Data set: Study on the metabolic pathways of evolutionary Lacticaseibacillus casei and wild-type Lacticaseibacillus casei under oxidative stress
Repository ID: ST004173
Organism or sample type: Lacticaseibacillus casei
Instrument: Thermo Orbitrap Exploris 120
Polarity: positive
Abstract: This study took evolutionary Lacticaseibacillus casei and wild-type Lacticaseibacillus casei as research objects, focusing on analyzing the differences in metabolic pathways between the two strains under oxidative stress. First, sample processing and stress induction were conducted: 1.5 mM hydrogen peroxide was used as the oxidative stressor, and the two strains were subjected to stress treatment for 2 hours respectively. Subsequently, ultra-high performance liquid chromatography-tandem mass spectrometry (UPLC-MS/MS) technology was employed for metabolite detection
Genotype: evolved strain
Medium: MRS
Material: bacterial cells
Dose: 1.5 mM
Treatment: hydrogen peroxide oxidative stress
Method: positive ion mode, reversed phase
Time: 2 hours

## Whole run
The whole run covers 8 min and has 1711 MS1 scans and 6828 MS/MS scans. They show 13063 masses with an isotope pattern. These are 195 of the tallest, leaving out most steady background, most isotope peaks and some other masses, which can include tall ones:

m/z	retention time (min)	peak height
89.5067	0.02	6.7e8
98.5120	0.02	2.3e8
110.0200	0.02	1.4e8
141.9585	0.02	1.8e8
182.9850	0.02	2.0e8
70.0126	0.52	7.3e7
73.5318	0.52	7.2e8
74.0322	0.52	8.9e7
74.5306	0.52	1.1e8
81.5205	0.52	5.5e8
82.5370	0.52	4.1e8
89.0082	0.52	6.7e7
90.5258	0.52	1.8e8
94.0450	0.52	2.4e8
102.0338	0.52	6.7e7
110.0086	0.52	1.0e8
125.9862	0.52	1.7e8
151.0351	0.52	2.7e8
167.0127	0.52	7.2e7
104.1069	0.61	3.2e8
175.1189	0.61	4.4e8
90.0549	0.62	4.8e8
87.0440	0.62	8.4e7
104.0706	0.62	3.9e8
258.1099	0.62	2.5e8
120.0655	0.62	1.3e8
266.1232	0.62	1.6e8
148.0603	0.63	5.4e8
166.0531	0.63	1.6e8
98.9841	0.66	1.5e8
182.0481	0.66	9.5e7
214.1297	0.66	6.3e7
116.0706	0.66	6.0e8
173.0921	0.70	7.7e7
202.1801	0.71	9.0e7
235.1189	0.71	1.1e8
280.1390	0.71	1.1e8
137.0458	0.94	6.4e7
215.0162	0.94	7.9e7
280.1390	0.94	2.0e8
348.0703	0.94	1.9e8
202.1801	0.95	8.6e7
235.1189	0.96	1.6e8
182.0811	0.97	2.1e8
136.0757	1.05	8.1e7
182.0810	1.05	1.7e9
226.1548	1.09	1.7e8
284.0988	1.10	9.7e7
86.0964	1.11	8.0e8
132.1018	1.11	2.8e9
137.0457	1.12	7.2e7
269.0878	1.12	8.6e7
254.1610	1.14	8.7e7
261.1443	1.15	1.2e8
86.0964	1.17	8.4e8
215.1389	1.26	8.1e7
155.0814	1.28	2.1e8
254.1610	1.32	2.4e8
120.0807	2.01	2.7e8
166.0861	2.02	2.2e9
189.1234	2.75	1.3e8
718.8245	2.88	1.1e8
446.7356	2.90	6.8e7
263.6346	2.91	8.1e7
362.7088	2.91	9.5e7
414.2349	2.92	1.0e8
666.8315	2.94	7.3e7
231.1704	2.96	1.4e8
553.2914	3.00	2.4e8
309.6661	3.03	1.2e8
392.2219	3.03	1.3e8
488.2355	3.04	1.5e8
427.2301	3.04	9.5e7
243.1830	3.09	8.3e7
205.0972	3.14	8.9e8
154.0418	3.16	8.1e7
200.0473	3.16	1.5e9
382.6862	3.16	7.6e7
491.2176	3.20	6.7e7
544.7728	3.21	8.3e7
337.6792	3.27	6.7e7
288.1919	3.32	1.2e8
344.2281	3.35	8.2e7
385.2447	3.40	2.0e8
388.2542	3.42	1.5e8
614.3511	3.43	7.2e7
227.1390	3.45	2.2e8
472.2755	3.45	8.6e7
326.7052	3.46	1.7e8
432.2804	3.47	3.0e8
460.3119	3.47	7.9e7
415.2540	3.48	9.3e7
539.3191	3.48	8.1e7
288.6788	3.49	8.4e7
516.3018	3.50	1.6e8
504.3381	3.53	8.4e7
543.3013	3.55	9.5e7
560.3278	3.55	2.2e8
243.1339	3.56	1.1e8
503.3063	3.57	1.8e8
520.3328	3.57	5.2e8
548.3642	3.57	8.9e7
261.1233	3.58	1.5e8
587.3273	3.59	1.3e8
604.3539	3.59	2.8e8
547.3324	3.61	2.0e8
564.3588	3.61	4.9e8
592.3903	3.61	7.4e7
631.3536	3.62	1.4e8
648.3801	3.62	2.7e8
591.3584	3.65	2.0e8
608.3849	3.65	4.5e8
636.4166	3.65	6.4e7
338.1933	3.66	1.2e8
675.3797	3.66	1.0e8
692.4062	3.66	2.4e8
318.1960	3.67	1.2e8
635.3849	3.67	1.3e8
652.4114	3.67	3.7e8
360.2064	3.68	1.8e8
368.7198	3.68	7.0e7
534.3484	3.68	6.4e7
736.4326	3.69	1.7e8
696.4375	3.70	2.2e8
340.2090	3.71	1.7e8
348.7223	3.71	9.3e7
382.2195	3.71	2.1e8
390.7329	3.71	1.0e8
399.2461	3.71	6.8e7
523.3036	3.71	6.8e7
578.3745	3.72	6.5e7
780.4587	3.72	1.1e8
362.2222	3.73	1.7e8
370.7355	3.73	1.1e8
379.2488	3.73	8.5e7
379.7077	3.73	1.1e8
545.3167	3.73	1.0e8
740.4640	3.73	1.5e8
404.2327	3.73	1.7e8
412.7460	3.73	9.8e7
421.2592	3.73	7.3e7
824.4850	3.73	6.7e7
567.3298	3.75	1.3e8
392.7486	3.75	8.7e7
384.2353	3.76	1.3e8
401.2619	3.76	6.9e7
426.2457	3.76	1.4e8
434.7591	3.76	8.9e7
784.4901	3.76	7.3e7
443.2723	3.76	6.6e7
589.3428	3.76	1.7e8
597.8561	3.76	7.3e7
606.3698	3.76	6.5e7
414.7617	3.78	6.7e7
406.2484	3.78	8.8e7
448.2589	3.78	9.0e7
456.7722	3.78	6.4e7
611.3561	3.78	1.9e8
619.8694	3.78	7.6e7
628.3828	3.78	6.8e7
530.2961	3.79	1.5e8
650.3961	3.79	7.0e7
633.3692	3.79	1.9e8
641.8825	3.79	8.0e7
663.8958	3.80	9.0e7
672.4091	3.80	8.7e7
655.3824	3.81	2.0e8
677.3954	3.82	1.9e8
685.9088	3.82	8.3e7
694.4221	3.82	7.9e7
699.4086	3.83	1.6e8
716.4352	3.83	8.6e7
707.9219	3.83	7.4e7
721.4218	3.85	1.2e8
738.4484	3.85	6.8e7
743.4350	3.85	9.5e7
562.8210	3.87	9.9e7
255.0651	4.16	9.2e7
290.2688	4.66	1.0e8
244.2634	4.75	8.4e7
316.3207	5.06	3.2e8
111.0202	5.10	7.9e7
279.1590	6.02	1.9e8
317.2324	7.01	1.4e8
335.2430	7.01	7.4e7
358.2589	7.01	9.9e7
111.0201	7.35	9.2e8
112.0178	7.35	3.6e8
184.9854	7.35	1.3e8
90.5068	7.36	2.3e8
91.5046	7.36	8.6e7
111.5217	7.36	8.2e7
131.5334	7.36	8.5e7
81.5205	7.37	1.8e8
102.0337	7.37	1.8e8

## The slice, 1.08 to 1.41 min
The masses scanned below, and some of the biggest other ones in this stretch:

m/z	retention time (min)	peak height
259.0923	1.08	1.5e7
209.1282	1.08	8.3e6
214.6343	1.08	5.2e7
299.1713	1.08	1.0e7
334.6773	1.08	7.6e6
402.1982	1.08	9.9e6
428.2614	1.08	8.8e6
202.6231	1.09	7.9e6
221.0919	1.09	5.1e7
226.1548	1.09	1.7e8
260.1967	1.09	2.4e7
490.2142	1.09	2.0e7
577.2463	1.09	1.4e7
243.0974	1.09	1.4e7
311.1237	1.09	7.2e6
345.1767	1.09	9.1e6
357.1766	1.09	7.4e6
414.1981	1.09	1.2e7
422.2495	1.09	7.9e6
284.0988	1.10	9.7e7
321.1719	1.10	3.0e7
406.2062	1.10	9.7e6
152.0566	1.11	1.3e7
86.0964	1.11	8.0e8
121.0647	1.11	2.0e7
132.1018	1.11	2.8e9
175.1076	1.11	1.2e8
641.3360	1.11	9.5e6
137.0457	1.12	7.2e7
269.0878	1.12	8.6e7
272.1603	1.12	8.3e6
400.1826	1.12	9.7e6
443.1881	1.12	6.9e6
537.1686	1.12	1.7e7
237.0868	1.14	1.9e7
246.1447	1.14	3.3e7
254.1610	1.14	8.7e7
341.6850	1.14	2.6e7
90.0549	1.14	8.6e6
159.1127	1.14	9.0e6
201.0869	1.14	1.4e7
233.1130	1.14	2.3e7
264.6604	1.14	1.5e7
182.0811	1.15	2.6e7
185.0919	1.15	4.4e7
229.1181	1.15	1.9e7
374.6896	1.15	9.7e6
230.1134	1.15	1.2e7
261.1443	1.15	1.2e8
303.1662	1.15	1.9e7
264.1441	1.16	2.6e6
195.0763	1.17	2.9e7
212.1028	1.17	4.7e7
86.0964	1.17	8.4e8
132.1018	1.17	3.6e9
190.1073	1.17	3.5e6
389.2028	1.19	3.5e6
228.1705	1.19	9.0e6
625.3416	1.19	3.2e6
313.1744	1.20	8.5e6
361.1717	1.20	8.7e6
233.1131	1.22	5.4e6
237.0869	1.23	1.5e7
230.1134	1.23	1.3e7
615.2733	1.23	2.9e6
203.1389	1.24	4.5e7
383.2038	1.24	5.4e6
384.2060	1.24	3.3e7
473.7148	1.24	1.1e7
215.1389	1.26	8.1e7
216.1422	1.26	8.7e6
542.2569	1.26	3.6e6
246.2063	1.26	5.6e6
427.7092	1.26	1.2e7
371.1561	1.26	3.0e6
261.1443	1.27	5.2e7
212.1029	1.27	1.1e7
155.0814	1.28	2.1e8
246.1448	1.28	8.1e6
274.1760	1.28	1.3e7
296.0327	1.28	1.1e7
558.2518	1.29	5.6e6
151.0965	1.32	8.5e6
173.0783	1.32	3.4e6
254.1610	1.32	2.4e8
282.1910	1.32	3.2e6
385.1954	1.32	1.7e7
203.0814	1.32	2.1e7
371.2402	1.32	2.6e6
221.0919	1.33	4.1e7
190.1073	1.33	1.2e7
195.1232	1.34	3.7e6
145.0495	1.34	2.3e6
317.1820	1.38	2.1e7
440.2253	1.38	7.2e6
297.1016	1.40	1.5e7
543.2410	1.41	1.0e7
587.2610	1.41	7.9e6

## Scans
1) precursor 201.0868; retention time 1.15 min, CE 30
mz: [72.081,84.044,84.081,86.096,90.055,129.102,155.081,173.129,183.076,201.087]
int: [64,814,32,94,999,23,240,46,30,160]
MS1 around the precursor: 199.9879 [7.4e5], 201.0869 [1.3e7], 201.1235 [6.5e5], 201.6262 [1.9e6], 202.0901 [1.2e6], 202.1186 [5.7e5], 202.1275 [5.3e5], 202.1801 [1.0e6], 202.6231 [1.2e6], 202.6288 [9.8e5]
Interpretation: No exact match. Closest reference: Pyroglutamylvaline, CC(C)C(NC(=O)C1CCC(=O)N1)C(=O)O ([M+H]+ 229.1183), shifted by -28.0313 (-C2H4). (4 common, 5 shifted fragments) So [M+H]+ of C8H12N2O4. Treat the relationship as a lead only.
Peak assignments:
  72.081 C4H10N+ (loss of C4H3NO4)
  84.044 C4H6NO+ (loss of C4H7NO3)
  86.096 C5H12N+ (loss of C3HNO4)
  90.055 C3H8NO2+ (loss of C5H5NO2)
  155.081 C7H11N2O2+ (loss of CH2O2)
  183.076 C8H11N2O3+ (loss of H2O)
  201.087 precursor

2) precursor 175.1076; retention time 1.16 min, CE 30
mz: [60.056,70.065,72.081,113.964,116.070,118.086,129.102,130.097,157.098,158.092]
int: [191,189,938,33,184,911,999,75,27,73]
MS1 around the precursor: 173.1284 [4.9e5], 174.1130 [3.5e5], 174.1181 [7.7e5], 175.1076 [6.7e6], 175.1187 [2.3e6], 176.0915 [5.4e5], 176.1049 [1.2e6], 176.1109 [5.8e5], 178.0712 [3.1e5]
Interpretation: Level 2: Gly-Val | C7H14N2O3 | [M+H]+ | CC(C)C(NC(=O)CN)C(=O)O Ambiguous: CC(CC(N)=O)NC(C)C(=O)O fits too.
Peak assignments:
  70.065 C4H8N+ (loss of C3H7NO3)
  72.081 C4H10N+ (loss of C3H5NO3)
  116.070 C5H10NO2+ (loss of C2H5NO)
  118.086 C5H12NO2+ (loss of C2H3NO)
  129.102 C6H13N2O+ (loss of CH2O2)
  157.098 C7H13N2O2+ (loss of H2O)

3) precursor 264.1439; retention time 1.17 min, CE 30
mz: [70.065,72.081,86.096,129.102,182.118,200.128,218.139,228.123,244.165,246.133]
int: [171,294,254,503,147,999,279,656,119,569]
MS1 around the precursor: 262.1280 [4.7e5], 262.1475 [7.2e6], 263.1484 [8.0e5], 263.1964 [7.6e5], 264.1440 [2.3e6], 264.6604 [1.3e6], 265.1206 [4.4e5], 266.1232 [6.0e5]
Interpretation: Likely formula C11H21NO6 ([M+H]+, ion C11H22NO6+). Confidence 0.93. Class: Carboxylic acids and derivatives.
Chance of each structure for C11H21NO6 [M+H]+:
  CC(C)CC(NCC(=O)C(O)C(O)CO)C(=O)O: 42%
  CC(C)CC(NCC1(O)OCC(O)C1O)C(=O)O (in silico): 6%
  CCC(C)C(NCC(=O)C(O)C(O)CO)C(=O)O: 4%
  other: 48%
Peak assignments:
  70.065 C4H8N+ (loss of C7H14O6)
  72.081 C4H10N+ (loss of C7H12O6)
  86.096 C5H12N+ (loss of C6H10O6)
  182.118 C10H16NO2+
  200.128 C10H18NO3+ (loss of CH2O2 + H2O)
  218.139 C10H20NO4+ (loss of CH2O2)
  228.123 C11H18NO4+ (loss of 2 H2O)
  246.133 C11H20NO5+ (loss of H2O)

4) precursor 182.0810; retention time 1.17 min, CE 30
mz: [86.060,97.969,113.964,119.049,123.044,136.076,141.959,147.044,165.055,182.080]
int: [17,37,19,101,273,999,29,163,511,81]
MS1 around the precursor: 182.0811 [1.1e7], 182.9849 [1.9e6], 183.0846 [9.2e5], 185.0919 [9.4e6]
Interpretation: C9H11NO3, seen as [M+H]+. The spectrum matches Tyrosine, NC(Cc1ccc(O)cc1)C(=O)O (MSI level 2). Isomers are not excluded.
Peak assignments:
  119.049 C8H7O+ (loss of CH5NO2)
  123.044 C7H7O2+ (loss of C2H5NO)
  136.076 C8H10NO+ (loss of CH2O2)
  147.044 C9H7O2+ (loss of H2O + NH3)
  165.055 C9H9O3+ (loss of NH3)
  182.080 precursor

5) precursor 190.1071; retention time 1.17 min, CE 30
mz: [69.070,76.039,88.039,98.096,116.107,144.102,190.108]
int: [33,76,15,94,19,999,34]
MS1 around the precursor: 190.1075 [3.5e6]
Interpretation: Ion formula C8H16NO4+; adduct and structure open. Confidence 1.00.
Peak assignments:
  76.039 C2H6NO2+ (loss of C6H10O2)
  98.096 C6H12N+ (loss of C2H4O4)
  144.102 C7H14NO2+ (loss of CH2O2)
  190.108 precursor

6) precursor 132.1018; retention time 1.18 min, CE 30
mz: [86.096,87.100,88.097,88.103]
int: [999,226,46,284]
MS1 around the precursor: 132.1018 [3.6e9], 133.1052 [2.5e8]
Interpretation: Likely formula C6H13NO2 ([M+H]+, ion C6H14NO2+). Confidence 0.99.
Chance of each structure for C6H13NO2 [M+H]+:
  Leucine, CC(C)CC(N)C(=O)O: 18%
  Isoleucine, CCC(C)C(N)C(=O)O: 4%
  other: 78%
Peak assignments:
  86.096 C5H12N+ (loss of CH2O2)

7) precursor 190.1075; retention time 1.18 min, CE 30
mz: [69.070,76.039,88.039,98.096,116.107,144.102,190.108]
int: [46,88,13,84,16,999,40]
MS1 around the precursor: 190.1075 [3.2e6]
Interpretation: Ion formula C8H16NO4+; adduct and structure open. Confidence 1.00.
Peak assignments:
  69.070 C5H9+ (loss of C3H7NO4)
  76.039 C2H6NO2+ (loss of C6H10O2)
  98.096 C6H12N+ (loss of C2H4O4)
  144.102 C7H14NO2+ (loss of CH2O2)
  190.108 precursor

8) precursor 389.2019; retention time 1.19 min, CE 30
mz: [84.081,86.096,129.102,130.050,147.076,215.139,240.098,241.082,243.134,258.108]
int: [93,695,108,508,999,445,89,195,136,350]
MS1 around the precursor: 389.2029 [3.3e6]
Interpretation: Likely formula C16H28N4O7 ([M+H]+, ion C16H29N4O7+). Confidence 0.99.
Chance of each structure for C16H28N4O7 [M+H]+:
  Leu-Glu-Gln, CC(C)CC(N)C(=O)NC(CCC(=O)O)C(=O)NC(CCC(N)=O)C(=O)O: 9%
  Ile-Glu-Gln, CCC(C)C(N)C(=O)NC(CCC(=O)O)C(=O)NC(CCC(N)=O)C(=O)O: 6%
  other: 85%
Peak assignments:
  84.081 C5H10N+
  86.096 C5H12N+
  129.102 C6H13N2O+
  130.050 C5H8NO3+
  147.076 C5H11N2O3+
  215.139 C10H19N2O3+ (loss of C6H10N2O4)
  240.098 C10H14N3O4+ (loss of C6H15NO3)
  241.082 C10H13N2O5+ (loss of C6H16N2O2)
  243.134 C11H19N2O4+ (loss of C5H10N2O3)
  258.108 C10H16N3O5+ (loss of C6H13NO2)

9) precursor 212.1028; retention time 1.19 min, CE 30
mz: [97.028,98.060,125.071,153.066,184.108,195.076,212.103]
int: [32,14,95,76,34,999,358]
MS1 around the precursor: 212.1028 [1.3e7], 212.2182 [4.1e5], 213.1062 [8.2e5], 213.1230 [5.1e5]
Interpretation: Ion formula C9H14N3O3+; adduct and structure open. Confidence 1.00.
Peak assignments:
  125.071 C6H9N2O+ (loss of C3H5NO2)
  153.066 C7H9N2O2+ (loss of C2H5NO)
  195.076 C9H11N2O3+ (loss of NH3)
  212.103 precursor

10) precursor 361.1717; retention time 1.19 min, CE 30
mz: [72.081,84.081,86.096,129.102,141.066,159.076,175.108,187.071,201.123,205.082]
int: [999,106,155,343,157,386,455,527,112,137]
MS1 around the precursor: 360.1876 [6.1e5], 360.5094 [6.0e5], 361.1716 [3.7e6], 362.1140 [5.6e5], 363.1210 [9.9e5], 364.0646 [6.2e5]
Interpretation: Likely formula C14H24N4O7 ([M+H]+, ion C14H25N4O7+). Confidence 0.92.
Peak assignments:
  72.081 C4H10N+
  84.081 C5H10N+
  86.096 C5H12N+
  129.102 C6H13N2O+
  141.066 C6H9N2O2+
  159.076 C6H11N2O3+
  175.108 C7H15N2O3+ (loss of C7H10N2O4)
  187.071 C7H11N2O4+ (loss of C7H14N2O3)
  201.123 C9H17N2O3+ (loss of C5H8N2O4)
  205.082 C7H13N2O5+ (loss of C7H12N2O2)

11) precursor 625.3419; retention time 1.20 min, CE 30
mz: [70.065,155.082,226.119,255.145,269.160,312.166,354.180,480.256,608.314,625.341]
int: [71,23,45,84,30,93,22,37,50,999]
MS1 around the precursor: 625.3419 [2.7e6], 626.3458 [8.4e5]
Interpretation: Neutral losses: NH3 to 608.314. By mass alone: 155.082 C7H11N2O2+, 70.065 C4H8N+. Formula: undetermined. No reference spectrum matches.

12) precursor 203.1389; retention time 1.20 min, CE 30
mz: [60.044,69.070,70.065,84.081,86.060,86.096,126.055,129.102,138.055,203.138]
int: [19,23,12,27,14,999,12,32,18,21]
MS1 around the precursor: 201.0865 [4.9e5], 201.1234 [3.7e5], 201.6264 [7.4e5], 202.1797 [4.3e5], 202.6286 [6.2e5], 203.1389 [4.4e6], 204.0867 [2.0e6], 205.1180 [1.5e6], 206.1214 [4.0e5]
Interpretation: Ion formula C9H19N2O3+; adduct and structure open. Confidence 1.00.
Peak assignments:
  86.096 C5H12N+ (loss of C4H7NO3)
  203.138 precursor

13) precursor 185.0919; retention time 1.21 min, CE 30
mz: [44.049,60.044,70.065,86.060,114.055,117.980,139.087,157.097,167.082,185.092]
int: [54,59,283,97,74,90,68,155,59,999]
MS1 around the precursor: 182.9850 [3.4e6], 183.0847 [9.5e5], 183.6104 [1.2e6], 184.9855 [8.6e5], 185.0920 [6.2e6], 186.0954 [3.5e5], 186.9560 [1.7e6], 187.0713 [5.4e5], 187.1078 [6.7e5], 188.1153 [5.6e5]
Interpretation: Likely formula C8H12N2O3 ([M+H]+, ion C8H13N2O3+). Confidence 0.71.
Chance of each structure for C8H12N2O3 [M+H]+:
  S,R,R-cyclo(Ala, OHPro), CC1N=C(O)C2CC(O)CN2C1=O: 26%
  O=C1NC(CO)C(=O)N2CCCC12: 6%
  other: 68%
Peak assignments:
  44.049 C2H6N+ (loss of C6H7NO3)
  60.044 C2H6NO+ (loss of C6H7NO2)
  70.065 C4H8N+ (loss of C4H5NO3)
  86.060 C4H8NO+ (loss of C4H5NO2)
  114.055 C5H8NO2+ (loss of C3H5NO)
  139.087 C7H11N2O+ (loss of CH2O2)
  157.097 C7H13N2O2+ (loss of CO)
  167.082 C8H11N2O2+ (loss of H2O)
  185.092 precursor

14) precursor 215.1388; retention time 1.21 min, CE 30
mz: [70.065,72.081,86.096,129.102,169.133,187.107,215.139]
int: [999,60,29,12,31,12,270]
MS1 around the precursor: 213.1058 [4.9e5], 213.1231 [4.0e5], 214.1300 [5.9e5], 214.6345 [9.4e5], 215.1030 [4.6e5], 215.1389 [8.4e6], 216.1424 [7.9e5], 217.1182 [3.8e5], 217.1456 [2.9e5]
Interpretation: Putatively H-Pro-Val-OH (C10H18N2O3, [M+H]+): CC(C)C(NC(=O)C1CCCN1)C(=O)O.
Peak assignments:
  70.065 C4H8N+ pyrrolinium (proline/pyrrolidine immonium)
  72.081 C4H10N+ valine immonium
  86.096 C5H12N+ (loss of C5H7NO3)
  129.102 C6H13N2O+ (loss of C4H6O2)
  169.133 C9H17N2O+ (loss of CH2O2)
  215.139 precursor

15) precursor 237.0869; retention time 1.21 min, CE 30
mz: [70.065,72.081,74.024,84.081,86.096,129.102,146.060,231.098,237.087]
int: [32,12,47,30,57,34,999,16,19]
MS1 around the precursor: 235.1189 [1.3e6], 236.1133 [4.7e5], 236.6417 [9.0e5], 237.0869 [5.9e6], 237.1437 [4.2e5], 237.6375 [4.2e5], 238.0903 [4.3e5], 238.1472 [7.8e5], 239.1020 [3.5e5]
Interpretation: Ion formula C11H13N2O4+; adduct and structure open. Confidence 0.99.
Chance of each structure for C11H12N2O4 [M+H]+:
  3-(3-hydroxy-2-oxo-2,3-dihydro-1H-indol-3-yl)-alanine, NC(CC1(O)C(=O)Nc2ccccc21)C(=O)O: 34%
  O=C(O)C(Cc1c[nH]c2ccc(O)cc12)NO: 6%
  Formylkynurenine, NC(CC(=O)c1ccccc1NC=O)C(=O)O: 4%
  other: 56%
Peak assignments:
  74.024 C2H4NO2+ (loss of C9H9NO2)
  146.060 C9H8NO+ (loss of C2H5NO3)
  237.087 precursor

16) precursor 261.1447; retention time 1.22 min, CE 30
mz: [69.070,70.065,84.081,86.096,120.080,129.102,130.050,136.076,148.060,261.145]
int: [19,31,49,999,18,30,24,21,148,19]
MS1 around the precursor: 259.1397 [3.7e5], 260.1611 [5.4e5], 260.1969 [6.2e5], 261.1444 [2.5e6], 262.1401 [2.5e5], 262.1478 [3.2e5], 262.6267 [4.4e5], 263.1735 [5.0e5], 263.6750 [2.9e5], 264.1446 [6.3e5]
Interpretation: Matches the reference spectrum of Leu-Glu. Formula C11H20N2O5, ion [M+H]+, structure CC(C)CC(N)C(=O)NC(CCC(=O)O)C(=O)O. A positional isomer or stereoisomer could give the same spectrum.
Peak assignments:
  69.070 C5H9+ (loss of C6H12N2O5)
  70.065 C4H8N+ (loss of C7H13NO5)
  84.081 C5H10N+ (loss of C6H11NO5)
  86.096 C5H12N+ (loss of C6H9NO5)
  129.102 C6H13N2O+ (loss of C5H8O4)
  130.050 C5H8NO3+ (loss of C6H13NO2)
  136.076 C8H10NO+
  148.060 C5H10NO4+ (loss of C6H11NO)
  261.145 precursor

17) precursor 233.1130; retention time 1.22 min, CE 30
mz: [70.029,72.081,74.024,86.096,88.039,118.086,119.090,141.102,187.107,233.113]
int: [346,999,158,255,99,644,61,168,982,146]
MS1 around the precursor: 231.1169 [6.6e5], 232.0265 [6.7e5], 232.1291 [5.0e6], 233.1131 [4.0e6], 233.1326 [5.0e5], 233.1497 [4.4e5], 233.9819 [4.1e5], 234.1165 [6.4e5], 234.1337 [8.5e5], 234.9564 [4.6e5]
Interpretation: Likely formula C9H16N2O5 ([M+H]+, ion C9H17N2O5+). Confidence 0.98.
Chance of each structure for C9H16N2O5 [M+H]+:
  CC(C)C(NC(=O)CC(N)C(=O)O)C(=O)O: 46%
  Aspartyl-Valine, CC(C)C(NC(=O)C(N)CC(=O)O)C(=O)O: 17%
  other: 37%
Peak assignments:
  70.029 C3H4NO+ (loss of C6H13NO4)
  72.081 C4H10N+ (loss of C5H7NO5)
  74.024 C2H4NO2+ (loss of C7H13NO3)
  86.096 C5H12N+ (loss of C4H5NO5)
  88.039 C3H6NO2+ (loss of C6H11NO3)
  118.086 C5H12NO2+ (loss of C4H5NO3)
  141.102 C7H13N2O+ (loss of C2H4O4)
  187.107 C8H15N2O3+ (loss of CH2O2)
  233.113 precursor

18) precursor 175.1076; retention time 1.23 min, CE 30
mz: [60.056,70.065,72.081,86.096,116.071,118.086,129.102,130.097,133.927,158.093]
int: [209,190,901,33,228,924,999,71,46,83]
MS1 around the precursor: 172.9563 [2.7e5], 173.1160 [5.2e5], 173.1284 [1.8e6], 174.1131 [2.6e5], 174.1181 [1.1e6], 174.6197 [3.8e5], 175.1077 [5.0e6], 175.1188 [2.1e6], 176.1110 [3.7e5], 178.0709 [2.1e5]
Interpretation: [M+H]+, C7H14N2O3, OC(=O)C(NC(=O)CN)C(C)C, Gly-Val [level 2] The spectrum does not separate it from CC(CC(N)=O)NC(C)C(=O)O.
Peak assignments:
  70.065 C4H8N+ (loss of C3H7NO3)
  72.081 C4H10N+ (loss of C3H5NO3)
  86.096 C5H12N+ (loss of C2H3NO3)
  116.071 C5H10NO2+ (loss of C2H5NO)
  118.086 C5H12NO2+ (loss of C2H3NO)
  129.102 C6H13N2O+ (loss of CH2O2)

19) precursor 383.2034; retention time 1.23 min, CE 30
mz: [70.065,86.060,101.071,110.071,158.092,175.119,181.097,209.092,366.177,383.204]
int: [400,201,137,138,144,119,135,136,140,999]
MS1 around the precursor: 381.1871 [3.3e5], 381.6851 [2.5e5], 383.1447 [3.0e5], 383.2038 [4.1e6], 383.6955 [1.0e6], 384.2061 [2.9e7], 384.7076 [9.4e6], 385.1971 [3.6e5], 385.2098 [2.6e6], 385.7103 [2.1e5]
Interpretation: Neutral losses: NH3 to 366.177. By mass alone: 158.092 C6H12N3O2+, 110.071 C5H8N3+, 101.071 C4H9N2O+, 86.060 C4H8NO+, 70.065 C4H8N+. Formula: undetermined. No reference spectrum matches. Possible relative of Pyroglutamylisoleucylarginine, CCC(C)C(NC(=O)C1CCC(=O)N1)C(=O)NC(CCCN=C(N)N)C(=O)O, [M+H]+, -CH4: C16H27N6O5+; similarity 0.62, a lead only.

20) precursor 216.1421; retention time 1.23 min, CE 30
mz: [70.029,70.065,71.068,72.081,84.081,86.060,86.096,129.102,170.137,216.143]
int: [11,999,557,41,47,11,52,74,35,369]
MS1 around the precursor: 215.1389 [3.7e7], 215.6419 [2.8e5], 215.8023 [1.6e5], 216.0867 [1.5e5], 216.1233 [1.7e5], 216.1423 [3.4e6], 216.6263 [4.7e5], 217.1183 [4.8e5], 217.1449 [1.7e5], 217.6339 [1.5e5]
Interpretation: [M+H]+ of C10H18N2O3; probably H-Pro-Val-OH, CC(C)C(NC(=O)C1CCCN1)C(=O)O or a near isomer. The selected precursor is its M+1 isotope peak. Confidence 0.73.

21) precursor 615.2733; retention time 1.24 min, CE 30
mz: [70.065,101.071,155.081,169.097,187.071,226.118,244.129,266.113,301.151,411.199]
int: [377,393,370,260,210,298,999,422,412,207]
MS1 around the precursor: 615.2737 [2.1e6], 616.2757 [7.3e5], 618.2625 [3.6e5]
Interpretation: By mass alone: 169.097 C8H13N2O2+, 155.081 C7H11N2O2+, 101.071 C4H9N2O+, 70.065 C4H8N+. Formula: undetermined. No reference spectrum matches.

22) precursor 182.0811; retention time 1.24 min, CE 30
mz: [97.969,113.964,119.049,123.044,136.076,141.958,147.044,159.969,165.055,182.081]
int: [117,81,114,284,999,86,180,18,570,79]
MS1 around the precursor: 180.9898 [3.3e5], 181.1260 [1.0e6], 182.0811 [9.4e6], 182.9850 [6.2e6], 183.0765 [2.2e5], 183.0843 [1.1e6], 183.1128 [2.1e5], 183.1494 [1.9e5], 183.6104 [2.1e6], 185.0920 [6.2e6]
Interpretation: Tyrosine, C9H11NO3, [M+H]+, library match (level 2). SMILES NC(Cc1ccc(O)cc1)C(=O)O Stereochemistry is not determined.
Peak assignments:
  119.049 C8H7O+ (loss of CH5NO2)
  123.044 C7H7O2+ (loss of C2H5NO)
  136.076 C8H10NO+ (loss of CH2O2)
  147.044 C9H7O2+ (loss of H2O + NH3)
  165.055 C9H9O3+ (loss of NH3)
  182.081 precursor

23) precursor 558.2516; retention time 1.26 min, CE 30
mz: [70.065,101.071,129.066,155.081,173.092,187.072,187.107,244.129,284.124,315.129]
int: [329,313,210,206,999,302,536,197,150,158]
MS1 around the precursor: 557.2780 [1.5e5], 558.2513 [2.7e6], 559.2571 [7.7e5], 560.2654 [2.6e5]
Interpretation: Likely formula C22H35N7O10 ([M+H]+, ion C22H36N7O10+). Confidence 0.84. Class: Polypeptides.
Peak assignments:
  70.065 C4H8N+
  101.071 C4H9N2O+
  129.066 C5H9N2O2+
  155.081 C7H11N2O2+
  173.092 C7H13N2O3+
  187.107 C8H15N2O3+
  244.129 C10H18N3O4+
  284.124 C12H18N3O5+

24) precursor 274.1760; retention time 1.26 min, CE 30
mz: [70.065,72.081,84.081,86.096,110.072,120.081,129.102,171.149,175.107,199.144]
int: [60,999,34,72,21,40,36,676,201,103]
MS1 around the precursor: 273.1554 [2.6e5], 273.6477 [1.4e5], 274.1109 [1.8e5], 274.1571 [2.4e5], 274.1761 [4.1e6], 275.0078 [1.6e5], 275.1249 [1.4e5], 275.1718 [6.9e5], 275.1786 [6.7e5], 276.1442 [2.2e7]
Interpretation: [M+H]+ of C12H23N3O4; a weak lead is Val-Val-Gly, CC(C)C(N)C(=O)NC(C(=O)NCC(=O)O)C(C)C or something close to it. Confidence 0.59.
Peak assignments:
  70.065 C4H8N+
  72.081 C4H10N+
  86.096 C5H12N+ (loss of C7H12N2O4)
  120.081 C8H10N+
  171.149 C9H19N2O+ (loss of C3H5NO3)
  199.144 C10H19N2O2+ (loss of C2H5NO2)

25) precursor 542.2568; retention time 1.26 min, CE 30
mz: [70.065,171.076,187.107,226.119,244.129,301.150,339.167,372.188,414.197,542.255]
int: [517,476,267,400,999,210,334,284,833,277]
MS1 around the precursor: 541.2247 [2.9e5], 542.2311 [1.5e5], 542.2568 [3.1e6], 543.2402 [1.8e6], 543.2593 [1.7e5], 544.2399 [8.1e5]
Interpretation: Ion formula probably C22H36N7O9+. This spectrum alone may not be enough to confirm it. Confidence 0.83.
Peak assignments:
  70.065 C4H8N+
  171.076 C7H11N2O3+
  187.107 C8H15N2O3+
  226.119 C10H16N3O3+
  244.129 C10H18N3O4+
  301.150 C12H21N4O5+
  339.167 C15H23N4O5+
  372.188 C15H26N5O6+ (loss of C7H10N2O3)
  414.197 C17H28N5O7+ (loss of C5H8N2O2)
  542.255 precursor

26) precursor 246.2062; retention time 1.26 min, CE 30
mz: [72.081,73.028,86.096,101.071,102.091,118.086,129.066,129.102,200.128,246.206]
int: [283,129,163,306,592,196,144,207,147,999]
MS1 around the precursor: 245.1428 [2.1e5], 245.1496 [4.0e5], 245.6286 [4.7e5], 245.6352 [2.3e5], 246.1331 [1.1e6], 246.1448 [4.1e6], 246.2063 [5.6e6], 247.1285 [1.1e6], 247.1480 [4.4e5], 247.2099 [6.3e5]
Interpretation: Ion formula probably C13H28NO3+. Confidence 0.54. The spectrum may be mixed.
Peak assignments:
  72.081 C4H10N+ (loss of C9H18O3)
  73.028 C3H5O2+ (loss of C10H23NO)
  86.096 C5H12N+ (loss of C8H16O3)
  102.091 C5H12NO+ (loss of C8H16O2)
  118.086 C5H12NO2+ (loss of C8H16O)
  246.206 precursor

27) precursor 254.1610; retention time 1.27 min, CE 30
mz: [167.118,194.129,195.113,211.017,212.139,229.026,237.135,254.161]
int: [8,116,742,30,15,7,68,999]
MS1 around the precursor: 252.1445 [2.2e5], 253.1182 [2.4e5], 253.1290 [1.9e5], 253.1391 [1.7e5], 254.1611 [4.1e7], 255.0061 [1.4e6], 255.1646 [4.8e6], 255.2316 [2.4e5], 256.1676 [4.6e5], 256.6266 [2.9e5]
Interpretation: Ion formula C11H20N5O2+; adduct and structure open. Confidence 1.00.
Peak assignments:
  194.129 C10H16N3O+ (loss of CH4N2O)
  195.113 C10H15N2O2+ (loss of CH5N3)
  237.135 C11H17N4O2+ (loss of NH3)
  254.161 precursor

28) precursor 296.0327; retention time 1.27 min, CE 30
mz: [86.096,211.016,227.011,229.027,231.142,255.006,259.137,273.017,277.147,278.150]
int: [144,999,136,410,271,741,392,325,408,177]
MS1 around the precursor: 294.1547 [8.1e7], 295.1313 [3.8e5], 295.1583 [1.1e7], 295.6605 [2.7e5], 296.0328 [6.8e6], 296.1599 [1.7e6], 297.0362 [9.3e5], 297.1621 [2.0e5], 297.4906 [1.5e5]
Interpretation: By mass alone: 86.096 C5H12N+. Formula: undetermined. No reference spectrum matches.

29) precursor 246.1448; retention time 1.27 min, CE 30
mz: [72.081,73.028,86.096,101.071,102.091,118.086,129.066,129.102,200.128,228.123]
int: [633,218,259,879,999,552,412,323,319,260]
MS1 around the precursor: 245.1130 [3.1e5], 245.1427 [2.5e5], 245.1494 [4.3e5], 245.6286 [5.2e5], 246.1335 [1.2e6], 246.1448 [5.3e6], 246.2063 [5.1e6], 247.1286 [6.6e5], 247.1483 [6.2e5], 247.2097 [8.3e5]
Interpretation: Likely formula C10H19N3O4 ([M+H]+, ion C10H20N3O4+). Confidence 0.99.
Chance of each structure for C10H19N3O4 [M+H]+:
  Gly-Ala-Val, CC(NC(=O)CN)C(=O)NC(C(=O)O)C(C)C: 10%
  other: 90%
Peak assignments:
  72.081 C4H10N+ (loss of C6H10N2O4)
  73.028 C3H5O2+ (loss of C7H15N3O2)
  86.096 C5H12N+ (loss of C5H8N2O4)
  101.071 C4H9N2O+ (loss of C6H11NO3)
  102.091 C5H12NO+ (loss of C5H8N2O3)
  118.086 C5H12NO2+ (loss of C5H8N2O2)
  129.066 C5H9N2O2+ (loss of C5H11NO2)
  129.102 C6H13N2O+ (loss of C4H7NO3)

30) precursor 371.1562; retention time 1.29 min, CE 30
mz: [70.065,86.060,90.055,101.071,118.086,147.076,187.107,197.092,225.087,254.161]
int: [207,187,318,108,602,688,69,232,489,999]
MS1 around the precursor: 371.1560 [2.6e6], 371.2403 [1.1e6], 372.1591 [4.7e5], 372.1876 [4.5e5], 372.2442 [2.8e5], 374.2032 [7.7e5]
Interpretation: Likely formula C15H22N4O7 ([M+H]+, ion C15H23N4O7+). Confidence 0.72.
Peak assignments:
  70.065 C4H8N+
  86.060 C4H8NO+
  90.055 C3H8NO2+
  101.071 C4H9N2O+
  118.086 C5H12NO2+
  147.076 C5H11N2O3+
  187.107 C8H15N2O3+ (loss of C7H8N2O4)
  197.092 C9H13N2O3+ (loss of C6H10N2O4)
  225.087 C10H13N2O4+ (loss of C5H10N2O3)

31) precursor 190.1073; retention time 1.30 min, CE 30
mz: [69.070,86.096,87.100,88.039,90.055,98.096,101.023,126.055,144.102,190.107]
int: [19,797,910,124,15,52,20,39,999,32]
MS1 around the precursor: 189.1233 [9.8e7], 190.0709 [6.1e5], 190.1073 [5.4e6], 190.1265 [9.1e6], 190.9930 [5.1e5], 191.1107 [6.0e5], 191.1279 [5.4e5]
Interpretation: Ion formula probably C8H16NO4+. This spectrum alone may not be enough to confirm it. Confidence 0.72. The spectrum may be mixed.
Peak assignments:
  86.096 C5H12N+ (loss of C3H4O4)
  88.039 C3H6NO2+ (loss of C5H10O2)
  98.096 C6H12N+ (loss of C2H4O4)
  144.102 C7H14NO2+ (loss of CH2O2)
  190.107 precursor

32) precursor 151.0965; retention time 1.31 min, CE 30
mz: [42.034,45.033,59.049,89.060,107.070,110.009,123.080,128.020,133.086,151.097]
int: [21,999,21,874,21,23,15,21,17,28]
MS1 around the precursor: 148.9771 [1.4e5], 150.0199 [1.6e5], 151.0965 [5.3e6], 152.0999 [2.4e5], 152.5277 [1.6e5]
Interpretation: [M+H]+ of C6H14O4, probably Triethylene glycol, OCCOCCOCCO. Confidence 0.75.
Chance of each structure for C6H14O4 [M+H]+:
  Triethylene glycol, OCCOCCOCCO: 75%
  other: 25%
Peak assignments:
  45.033 C2H5O+ (loss of C4H10O3)
  89.060 C4H9O2+ (loss of C2H6O2)
  151.097 precursor

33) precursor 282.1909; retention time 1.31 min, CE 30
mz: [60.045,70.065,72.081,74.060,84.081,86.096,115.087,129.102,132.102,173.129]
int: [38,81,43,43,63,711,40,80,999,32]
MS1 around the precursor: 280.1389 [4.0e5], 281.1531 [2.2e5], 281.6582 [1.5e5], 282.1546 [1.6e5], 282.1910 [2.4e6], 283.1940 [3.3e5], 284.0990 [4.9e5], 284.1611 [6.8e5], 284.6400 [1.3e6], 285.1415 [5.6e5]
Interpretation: By mass alone: 132.102 C6H14NO2+, 86.096 C5H12N+, 70.065 C4H8N+. Ranked ion formulas (unconfirmed): C12H28NO6+, score 0.74. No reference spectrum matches.

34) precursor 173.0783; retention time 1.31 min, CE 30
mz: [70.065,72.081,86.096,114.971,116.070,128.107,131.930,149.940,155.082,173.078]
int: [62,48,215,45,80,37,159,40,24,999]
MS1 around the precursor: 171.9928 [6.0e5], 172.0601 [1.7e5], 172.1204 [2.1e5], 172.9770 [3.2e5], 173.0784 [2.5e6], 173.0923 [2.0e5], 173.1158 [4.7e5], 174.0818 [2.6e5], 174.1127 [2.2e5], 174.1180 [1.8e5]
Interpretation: Comes out with scan 32, and together they fit one molecule, C6H14O4, as [M+H]+ there and [M+Na]+ here. Without that clue: By mass alone: 116.070 C5H10NO2+, 70.065 C4H8N+. Formula: undetermined. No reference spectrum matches.

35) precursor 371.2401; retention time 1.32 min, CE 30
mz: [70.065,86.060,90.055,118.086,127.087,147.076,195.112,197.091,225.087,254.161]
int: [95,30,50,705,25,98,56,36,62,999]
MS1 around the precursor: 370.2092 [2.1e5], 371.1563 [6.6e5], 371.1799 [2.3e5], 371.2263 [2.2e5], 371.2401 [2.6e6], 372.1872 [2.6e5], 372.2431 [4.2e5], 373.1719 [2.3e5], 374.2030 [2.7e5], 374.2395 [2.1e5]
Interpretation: Ranked ion formulas (unconfirmed): C16H31N6O4+, score 0.50. If right, neutral C16H30N6O4, [M+H]+. Assuming C16H31N6O4+: peaks explained: 254.161 C11H20N5O2+, 225.087 C10H13N2O4+, 195.112 C10H15N2O2+, 147.076 C5H11N2O3+, 118.086 C5H12NO2+, 90.055 C3H8NO2+, 70.065 C4H8N+. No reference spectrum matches.

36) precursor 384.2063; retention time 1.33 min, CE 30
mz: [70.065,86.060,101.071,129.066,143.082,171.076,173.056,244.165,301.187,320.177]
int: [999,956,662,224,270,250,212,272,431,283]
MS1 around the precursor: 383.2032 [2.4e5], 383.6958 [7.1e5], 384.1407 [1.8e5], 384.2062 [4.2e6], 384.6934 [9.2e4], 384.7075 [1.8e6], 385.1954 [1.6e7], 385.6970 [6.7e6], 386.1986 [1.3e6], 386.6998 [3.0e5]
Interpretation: Likely multiply charged ion. This ion alone may not settle the call. Confidence 0.90.

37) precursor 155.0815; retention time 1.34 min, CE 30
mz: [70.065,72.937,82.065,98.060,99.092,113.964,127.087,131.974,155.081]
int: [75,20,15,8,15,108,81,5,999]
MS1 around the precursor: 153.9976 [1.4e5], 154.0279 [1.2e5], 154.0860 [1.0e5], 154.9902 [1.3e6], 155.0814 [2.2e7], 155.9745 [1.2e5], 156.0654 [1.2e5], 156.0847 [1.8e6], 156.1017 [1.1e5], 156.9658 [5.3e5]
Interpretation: Ion formula C7H11N2O2+; adduct and structure open. Confidence 0.99.
Peak assignments:
  70.065 C4H8N+ (loss of C3H3NO2)
  82.065 C5H8N+ (loss of C2H3NO2)
  98.060 C5H8NO+ (loss of C2H3NO)
  99.092 C5H11N2+ (loss of C2O2)
  127.087 C6H11N2O+ (loss of CO)
  155.081 precursor

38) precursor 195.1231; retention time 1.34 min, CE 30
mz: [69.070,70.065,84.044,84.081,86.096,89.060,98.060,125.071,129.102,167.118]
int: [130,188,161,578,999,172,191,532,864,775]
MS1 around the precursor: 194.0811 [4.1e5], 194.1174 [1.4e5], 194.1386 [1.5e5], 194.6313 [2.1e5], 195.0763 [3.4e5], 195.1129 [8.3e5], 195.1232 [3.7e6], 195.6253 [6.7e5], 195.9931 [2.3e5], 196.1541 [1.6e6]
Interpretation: By mass alone: 167.118 C9H15N2O+, 129.102 C6H13N2O+, 125.071 C6H9N2O+, 98.060 C5H8NO+, 89.060 C4H9O2+, 86.096 C5H12N+, 84.081 C5H10N+, 84.044 C4H6NO+, 70.065 C4H8N+. Formula: undetermined. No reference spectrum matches.

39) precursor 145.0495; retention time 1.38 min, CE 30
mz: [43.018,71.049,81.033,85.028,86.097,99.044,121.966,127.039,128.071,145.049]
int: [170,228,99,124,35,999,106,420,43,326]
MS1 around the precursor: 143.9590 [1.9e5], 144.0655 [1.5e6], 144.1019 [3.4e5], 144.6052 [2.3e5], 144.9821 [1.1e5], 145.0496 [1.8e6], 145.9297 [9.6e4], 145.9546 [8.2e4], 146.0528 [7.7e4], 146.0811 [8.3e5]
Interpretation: Ion formula C6H9O4+; adduct and structure open. Confidence 1.00.
Peak assignments:
  43.018 C2H3O+ (loss of C4H6O3)
  71.049 C4H7O+ (loss of C2H2O3)
  81.033 C5H5O+ (loss of CH2O2 + H2O)
  85.028 C4H5O2+ (loss of C2H4O2)
  99.044 C5H7O2+ (loss of CH2O2)
  127.039 C6H7O3+ (loss of H2O)
  145.049 precursor

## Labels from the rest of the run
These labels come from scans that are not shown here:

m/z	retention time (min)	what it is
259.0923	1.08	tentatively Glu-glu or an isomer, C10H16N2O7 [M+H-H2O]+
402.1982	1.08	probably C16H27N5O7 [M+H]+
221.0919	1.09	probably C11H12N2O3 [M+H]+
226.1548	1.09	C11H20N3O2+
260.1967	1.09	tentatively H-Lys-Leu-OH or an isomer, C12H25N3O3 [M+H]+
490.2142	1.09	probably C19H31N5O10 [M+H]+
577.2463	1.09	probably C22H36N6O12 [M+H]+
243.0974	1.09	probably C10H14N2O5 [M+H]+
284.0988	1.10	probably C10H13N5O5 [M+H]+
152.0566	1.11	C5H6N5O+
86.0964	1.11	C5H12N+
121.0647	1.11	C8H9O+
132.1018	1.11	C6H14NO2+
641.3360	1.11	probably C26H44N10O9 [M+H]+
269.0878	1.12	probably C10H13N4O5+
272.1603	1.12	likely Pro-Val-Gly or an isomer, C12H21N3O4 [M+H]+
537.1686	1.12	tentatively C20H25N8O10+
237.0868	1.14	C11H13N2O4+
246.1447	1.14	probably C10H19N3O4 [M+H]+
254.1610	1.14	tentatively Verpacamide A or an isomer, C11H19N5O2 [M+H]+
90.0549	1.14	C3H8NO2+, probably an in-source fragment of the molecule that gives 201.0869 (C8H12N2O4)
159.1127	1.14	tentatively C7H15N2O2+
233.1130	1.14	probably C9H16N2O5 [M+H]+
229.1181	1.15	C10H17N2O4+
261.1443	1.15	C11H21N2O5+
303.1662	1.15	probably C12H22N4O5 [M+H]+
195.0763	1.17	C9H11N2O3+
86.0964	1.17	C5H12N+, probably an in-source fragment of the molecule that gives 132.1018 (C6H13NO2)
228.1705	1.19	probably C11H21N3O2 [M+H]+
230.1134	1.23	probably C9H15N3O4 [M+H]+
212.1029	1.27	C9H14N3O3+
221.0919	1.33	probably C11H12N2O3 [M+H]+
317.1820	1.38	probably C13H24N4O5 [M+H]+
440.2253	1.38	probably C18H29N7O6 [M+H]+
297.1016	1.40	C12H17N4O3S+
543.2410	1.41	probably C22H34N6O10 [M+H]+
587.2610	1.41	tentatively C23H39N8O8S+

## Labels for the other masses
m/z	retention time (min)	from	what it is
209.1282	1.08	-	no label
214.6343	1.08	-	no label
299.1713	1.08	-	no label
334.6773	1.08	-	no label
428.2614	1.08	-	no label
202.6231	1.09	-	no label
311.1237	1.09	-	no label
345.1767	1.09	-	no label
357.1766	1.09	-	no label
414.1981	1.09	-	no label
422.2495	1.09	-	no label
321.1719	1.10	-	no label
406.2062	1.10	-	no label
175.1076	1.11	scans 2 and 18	putatively Gly-Val or an isomer, C7H14N2O3 [M+H]+
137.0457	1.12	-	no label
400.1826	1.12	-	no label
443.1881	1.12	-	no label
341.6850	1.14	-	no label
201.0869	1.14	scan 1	probably C8H12N2O4 [M+H]+
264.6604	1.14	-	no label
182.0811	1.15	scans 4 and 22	putatively Tyrosine, C9H11NO3 [M+H]+
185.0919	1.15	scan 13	probably C8H12N2O3 [M+H]+
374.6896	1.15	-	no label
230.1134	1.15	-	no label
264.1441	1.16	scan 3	probably C11H21NO6 [M+H]+
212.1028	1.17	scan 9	C9H14N3O3+
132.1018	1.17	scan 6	probably C6H13NO2 [M+H]+
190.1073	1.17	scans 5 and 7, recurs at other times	C8H16NO4+ (perhaps background, or a peak's tail)
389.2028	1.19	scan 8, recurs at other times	probably C16H28N4O7 [M+H]+ (perhaps background, or a peak's tail)
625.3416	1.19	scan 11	no label
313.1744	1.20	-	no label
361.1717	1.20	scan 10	probably C14H24N4O7 [M+H]+
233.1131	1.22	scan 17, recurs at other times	probably C9H16N2O5 [M+H]+ (perhaps background, or a peak's tail)
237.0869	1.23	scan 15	C11H13N2O4+
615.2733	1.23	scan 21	no label
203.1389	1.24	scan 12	C9H19N2O3+
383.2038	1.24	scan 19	no label
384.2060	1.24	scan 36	probably a multiply charged ion
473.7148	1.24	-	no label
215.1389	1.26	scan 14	putatively H-Pro-Val-OH, C10H18N2O3 [M+H]+
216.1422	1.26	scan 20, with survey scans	probably an isotope peak of 215.1389
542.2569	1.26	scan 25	tentatively C22H36N7O9+
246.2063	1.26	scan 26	tentatively C13H28NO3+ (the spectrum may be mixed)
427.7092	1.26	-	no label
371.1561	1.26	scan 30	probably C15H22N4O7 [M+H]+
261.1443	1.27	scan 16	putatively Leu-Glu or an isomer, C11H20N2O5 [M+H]+
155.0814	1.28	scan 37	C7H11N2O2+
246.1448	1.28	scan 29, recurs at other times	probably C10H19N3O4 [M+H]+ (perhaps background, or a peak's tail)
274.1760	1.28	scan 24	tentatively Val-Val-Gly or an isomer, C12H23N3O4 [M+H]+
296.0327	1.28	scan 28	no label
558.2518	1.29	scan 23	probably C22H35N7O10 [M+H]+
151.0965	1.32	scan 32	likely Triethylene glycol, C6H14O4 [M+H]+, usually a lab contaminant
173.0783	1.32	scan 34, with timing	probably [M+Na]+ of the molecule that gives 151.0965 (likely Triethylene glycol), usually a lab contaminant
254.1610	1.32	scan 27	C11H20N5O2+
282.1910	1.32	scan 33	no label
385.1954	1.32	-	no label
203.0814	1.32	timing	probably [M+H-H2O]+ of the molecule that gives 221.0919 (C11H12N2O3)
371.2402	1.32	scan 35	no label
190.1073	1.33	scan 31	tentatively C8H16NO4+ (the spectrum may be mixed)
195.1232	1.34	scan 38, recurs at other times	no label (perhaps background, or a peak's tail)
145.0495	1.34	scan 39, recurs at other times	C6H9O4+ (perhaps background, or a peak's tail)

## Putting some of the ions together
- At 1.14 min, 2 masses probably come from one molecule, C8H12N2O4: 201.0869 [M+H]+ and 90.0549 fragment.
- At 1.17 min, 2 masses probably come from one molecule, C6H13NO2: 132.1018 [M+H]+ and 86.0964 fragment.
- At 1.32 min, 2 masses probably come from one molecule, likely Triethylene glycol (C6H14O4), usually a lab contaminant: 151.0965 [M+H]+ and 173.0783 [M+Na]+.
- At 1.33 min, 2 masses probably come from one molecule, C11H12N2O3: 221.0919 [M+H]+ and 203.0814 [M+H-H2O]+.